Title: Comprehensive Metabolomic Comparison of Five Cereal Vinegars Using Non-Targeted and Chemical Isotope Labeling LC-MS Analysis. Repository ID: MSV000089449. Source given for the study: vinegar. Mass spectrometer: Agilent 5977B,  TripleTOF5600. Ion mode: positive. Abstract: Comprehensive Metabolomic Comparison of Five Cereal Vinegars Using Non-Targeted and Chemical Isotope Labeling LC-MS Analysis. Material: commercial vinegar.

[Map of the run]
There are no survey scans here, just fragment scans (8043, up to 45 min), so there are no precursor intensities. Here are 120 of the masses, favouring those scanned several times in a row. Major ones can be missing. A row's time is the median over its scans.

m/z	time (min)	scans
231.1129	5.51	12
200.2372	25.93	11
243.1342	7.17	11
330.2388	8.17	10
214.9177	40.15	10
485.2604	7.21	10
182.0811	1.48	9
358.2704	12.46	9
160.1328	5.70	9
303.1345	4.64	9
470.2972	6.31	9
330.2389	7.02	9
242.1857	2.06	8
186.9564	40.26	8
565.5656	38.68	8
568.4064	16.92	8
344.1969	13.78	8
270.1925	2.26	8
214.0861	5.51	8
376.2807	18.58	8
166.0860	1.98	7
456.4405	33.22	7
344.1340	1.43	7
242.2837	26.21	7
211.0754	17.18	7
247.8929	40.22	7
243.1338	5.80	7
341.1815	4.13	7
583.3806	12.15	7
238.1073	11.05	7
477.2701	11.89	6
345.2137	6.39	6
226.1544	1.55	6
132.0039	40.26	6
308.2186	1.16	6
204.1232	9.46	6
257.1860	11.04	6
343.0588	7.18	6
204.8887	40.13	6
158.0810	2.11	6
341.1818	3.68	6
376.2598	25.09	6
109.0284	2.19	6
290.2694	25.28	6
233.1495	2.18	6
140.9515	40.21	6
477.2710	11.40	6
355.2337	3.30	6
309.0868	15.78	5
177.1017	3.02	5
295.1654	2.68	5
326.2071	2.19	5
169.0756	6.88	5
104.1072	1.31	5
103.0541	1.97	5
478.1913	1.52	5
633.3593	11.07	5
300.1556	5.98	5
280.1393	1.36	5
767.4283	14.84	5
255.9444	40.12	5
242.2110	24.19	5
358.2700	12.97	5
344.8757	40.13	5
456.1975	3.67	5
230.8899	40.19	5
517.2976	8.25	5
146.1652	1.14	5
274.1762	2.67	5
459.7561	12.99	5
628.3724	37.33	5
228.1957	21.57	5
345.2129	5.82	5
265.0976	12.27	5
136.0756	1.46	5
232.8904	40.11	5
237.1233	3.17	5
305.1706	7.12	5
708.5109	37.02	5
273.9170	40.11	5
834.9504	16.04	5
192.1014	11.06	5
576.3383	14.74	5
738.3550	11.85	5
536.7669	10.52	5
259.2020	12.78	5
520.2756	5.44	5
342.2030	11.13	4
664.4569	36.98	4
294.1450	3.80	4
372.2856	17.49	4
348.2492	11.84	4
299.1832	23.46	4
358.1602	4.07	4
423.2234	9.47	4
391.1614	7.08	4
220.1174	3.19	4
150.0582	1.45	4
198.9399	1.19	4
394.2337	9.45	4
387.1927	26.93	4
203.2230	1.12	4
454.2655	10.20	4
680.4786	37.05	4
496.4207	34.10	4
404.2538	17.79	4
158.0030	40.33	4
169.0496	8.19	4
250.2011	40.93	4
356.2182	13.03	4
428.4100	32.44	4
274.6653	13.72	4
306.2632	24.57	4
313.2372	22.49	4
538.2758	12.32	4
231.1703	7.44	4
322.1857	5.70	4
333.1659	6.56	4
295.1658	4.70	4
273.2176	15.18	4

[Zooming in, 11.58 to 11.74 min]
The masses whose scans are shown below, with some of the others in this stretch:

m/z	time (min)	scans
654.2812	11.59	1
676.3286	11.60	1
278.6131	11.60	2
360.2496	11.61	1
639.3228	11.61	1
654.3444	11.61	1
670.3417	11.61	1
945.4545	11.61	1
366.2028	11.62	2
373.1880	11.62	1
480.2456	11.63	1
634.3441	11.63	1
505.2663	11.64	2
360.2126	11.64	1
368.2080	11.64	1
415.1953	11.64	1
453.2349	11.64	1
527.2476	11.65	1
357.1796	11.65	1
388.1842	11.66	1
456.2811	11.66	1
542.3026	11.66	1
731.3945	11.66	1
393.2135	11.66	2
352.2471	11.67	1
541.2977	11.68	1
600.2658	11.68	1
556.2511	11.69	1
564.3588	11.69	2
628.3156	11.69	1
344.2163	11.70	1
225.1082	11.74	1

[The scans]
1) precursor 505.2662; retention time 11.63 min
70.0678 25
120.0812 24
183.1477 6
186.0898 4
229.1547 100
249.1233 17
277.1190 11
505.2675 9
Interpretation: Likely formula C25H36N4O7 ([M+H]+, ion C25H37N4O7+). (p = 0.99).
Peaks: m/z 120.0812 C8H10N+ | m/z 229.1547 C11H21N2O3+ | m/z 249.1233 C13H17N2O3+ | m/z 277.1190 C14H17N2O4+ | m/z 505.2675 precursor

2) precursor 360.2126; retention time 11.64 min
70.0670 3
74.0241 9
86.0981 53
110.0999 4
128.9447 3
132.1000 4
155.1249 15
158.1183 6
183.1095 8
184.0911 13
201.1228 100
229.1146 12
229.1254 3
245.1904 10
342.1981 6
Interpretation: [M+H]+ of C16H29N3O6; a weak lead is Asp-Leu-Ile, CCC(C)C(NC(=O)C(CC(C)C)NC(=O)C(N)CC(=O)O)C(=O)O or something close to it. A better scan would help confirm this. (p = 0.50).
Peaks: m/z 74.0241 C2H4NO2+ | m/z 158.1183 C8H16NO2+ | m/z 201.1228 C9H17N2O3+

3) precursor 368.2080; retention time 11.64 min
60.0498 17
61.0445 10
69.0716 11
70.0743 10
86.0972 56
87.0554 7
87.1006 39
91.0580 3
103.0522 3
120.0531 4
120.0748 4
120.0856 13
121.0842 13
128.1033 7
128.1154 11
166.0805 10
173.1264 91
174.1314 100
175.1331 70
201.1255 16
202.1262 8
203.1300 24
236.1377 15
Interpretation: Ion formula probably C18H28N3O5+. What was isolated is the M+2 isotope of that ion.

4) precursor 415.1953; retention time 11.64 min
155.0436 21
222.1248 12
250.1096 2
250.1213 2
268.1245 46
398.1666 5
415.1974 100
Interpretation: Composition C19H28N4NaO5+; not identified further. This ion alone may not settle the call.

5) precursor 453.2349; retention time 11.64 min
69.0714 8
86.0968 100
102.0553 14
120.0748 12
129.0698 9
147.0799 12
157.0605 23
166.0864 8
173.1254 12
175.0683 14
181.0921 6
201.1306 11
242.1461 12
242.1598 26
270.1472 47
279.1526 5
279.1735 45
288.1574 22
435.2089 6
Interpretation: Small ions: 157.0605 C6H9N2O3+, 129.0698 C10H9+, 102.0553 C4H8NO2+, 86.0968 C5H12N+.

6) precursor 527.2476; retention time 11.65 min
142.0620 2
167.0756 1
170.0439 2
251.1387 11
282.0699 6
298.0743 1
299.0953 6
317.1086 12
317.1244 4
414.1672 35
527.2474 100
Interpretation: Appears at about the same time as scan 1, and the two masses fit one molecule, C25H36N4O7, as [M+H]+ there and [M+Na]+ here. The ion is then C25H36N4NaO7+.
Peaks: m/z 142.0620 C5H8N3O2+ | m/z 251.1387 C13H19N2O3+ | m/z 282.0699 C9H13N3NaO6+ | m/z 299.0953 C9H16N4NaO6+ | m/z 317.1244 C15H17N4O4+ | m/z 527.2474 precursor

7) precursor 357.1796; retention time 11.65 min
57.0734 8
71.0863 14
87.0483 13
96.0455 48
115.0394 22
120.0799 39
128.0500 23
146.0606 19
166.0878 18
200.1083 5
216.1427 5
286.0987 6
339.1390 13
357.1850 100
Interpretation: Small ions: 128.0500 C9H6N+, 115.0394 C5H7O3+, 71.0863 C5H11+.

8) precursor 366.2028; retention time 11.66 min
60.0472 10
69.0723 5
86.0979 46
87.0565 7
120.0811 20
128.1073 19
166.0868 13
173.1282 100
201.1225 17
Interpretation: [M+H]+ of C18H27N3O5; a weak lead is Ser-Leu-Phe, CC(C)CC(NC(=O)C(N)CO)C(=O)NC(Cc1ccccc1)C(=O)O or something close to it. (p = 0.53).
Ranked candidates for C18H27N3O5 [M+H]+: Ser-Leu-Phe, CC(C)CC(NC(=O)C(N)CO)C(=O)NC(Cc1ccccc1)C(=O)O, p=0.26 | Ser-Ile-Phe, CCC(C)C(NC(=O)C(N)CO)C(=O)NC(Cc1ccccc1)C(=O)O, p=0.07 | other, p=0.67
Peaks: m/z 120.0811 C8H10N+ | m/z 128.1073 C7H14NO+ | m/z 166.0868 C9H12NO2+ | m/z 173.1282 C8H17N2O2+

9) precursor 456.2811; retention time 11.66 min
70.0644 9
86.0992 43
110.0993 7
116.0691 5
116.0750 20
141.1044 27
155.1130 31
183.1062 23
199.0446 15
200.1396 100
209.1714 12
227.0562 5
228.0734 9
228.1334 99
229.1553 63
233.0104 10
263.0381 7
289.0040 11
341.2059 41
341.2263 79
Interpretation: Ion formula probably C21H38N5O6+. The call may need more than this one scan. (p = 0.64).
Peaks: m/z 70.0644 C4H8N+ | m/z 200.1396 C9H18N3O2+ | m/z 228.0734 C7H10N5O4+ | m/z 228.1334 C10H18N3O3+ | m/z 229.1553 C11H21N2O3+

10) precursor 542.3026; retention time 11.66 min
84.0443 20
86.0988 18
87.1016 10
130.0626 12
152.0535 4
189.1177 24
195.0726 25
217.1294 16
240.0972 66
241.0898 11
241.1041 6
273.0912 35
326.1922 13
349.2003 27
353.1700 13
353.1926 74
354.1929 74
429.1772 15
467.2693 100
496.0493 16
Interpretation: Likely formula C24H40N6O8 ([M+H]+, ion C24H41N6O8+). What was isolated is the M+1 isotope of that ion. (p = 0.71)

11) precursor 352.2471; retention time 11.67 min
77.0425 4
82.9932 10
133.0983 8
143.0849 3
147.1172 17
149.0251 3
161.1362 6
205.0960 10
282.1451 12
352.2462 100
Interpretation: Small ions: 147.1172 C11H15+, 143.0849 C11H11+.

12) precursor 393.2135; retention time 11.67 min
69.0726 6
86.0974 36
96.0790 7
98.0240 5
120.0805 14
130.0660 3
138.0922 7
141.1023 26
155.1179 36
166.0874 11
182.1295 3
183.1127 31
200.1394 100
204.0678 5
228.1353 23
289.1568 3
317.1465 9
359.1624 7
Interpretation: Likely formula C19H28N4O5 ([M+H]+, ion C19H29N4O5+). (p = 0.98).
Ranked candidates for C19H28N4O5 [M+H]+: Asn-Ile-Phe, CCC(C)C(NC(=O)C(N)CC(N)=O)C(=O)NC(Cc1ccccc1)C(=O)O, p=0.06 | Asn-Leu-Phe, CC(C)CC(NC(=O)C(N)CC(N)=O)C(=O)NC(Cc1ccccc1)C(=O)O, p=0.05 | other, p=0.89
Peaks: m/z 86.0974 C5H12N+ | m/z 98.0240 C4H4NO2+ | m/z 120.0805 C8H10N+ | m/z 138.0922 C8H12NO+ | m/z 141.1023 C7H13N2O+ | m/z 155.1179 C8H15N2O+ | m/z 166.0874 C9H12NO2+ | m/z 183.1127 C9H15N2O2+ | m/z 200.1394 C9H18N3O2+ | m/z 228.1353 C10H18N3O3+

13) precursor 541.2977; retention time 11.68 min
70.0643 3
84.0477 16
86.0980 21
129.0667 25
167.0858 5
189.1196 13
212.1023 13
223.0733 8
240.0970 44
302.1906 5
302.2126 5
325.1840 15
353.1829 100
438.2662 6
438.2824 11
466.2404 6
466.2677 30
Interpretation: Likely formula C24H40N6O8 ([M+H]+, ion C24H41N6O8+). (p = 0.95).
Peaks: m/z 129.0667 C5H9N2O2+ | m/z 167.0858 C13H11+ | m/z 223.0733 C11H7N6+ | m/z 302.2126 C19H28NO2+ | m/z 325.1840 C10H25N6O6+ | m/z 353.1829 C16H25N4O5+ | m/z 466.2677 C22H36N5O6+ (C2H5NO2 lost)

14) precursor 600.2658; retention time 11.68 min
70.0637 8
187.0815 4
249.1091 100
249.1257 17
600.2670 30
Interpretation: Ion formula probably C28H42NO13+. A better scan would help confirm this. Much of the strong signal is not assigned to this ion.

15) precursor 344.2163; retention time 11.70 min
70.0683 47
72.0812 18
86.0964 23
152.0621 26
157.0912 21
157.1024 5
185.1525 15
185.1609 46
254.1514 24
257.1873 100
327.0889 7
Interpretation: Likely formula C16H29N3O5 ([M+H]+, ion C16H30N3O5+). A better scan would help confirm this. (p = 0.73).
Peaks: m/z 72.0812 C4H10N+ | m/z 86.0964 C5H12N+ | m/z 152.0621 C12H8+• | m/z 157.1024 C12H13+ | m/z 257.1873 C13H25N2O3+ (C3H5NO2 lost)

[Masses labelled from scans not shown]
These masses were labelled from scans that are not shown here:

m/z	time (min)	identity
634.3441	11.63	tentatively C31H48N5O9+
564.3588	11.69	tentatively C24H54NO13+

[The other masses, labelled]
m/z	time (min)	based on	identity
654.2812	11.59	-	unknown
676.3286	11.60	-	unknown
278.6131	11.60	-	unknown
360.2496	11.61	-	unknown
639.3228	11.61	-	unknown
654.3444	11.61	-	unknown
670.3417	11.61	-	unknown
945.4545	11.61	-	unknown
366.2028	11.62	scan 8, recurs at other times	tentatively Ser-Leu-Phe or an isomer, C18H27N3O5 [M+H]+ (perhaps background, or a peak's tail)
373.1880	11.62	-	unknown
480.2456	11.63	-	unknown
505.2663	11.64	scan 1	probably C25H36N4O7 [M+H]+
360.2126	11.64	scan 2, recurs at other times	tentatively Asp-Leu-Ile or an isomer, C16H29N3O6 [M+H]+ (perhaps background, or a peak's tail)
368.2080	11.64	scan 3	perhaps an isotope peak of C18H28N3O5+
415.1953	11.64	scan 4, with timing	probably [M+Na]+ of the molecule that gives 393.2135 (C19H28N4O5)
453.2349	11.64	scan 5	unknown
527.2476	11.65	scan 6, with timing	probably [M+Na]+ of the molecule that gives 505.2663 (C25H36N4O7)
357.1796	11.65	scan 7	unknown
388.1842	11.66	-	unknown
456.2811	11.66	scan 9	tentatively C21H38N5O6+
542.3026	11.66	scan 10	perhaps an isotope peak of C24H41N6O8+
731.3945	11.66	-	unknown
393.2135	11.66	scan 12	probably C19H28N4O5 [M+H]+
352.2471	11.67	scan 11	unknown
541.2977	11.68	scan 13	probably C24H40N6O8 [M+H]+
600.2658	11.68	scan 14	tentatively C28H42NO13+ (the spectrum may be mixed)
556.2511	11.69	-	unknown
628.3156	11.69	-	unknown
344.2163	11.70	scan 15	probably C16H29N3O5 [M+H]+
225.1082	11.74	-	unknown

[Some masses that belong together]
- At 11.64 min, 2 masses probably come from one molecule, C25H36N4O7: 505.2663 [M+H]+ and 527.2476 [M+Na]+.
- At 11.66 min, 2 masses probably come from one molecule, C19H28N4O5: 393.2135 [M+H]+ and 415.1953 [M+Na]+.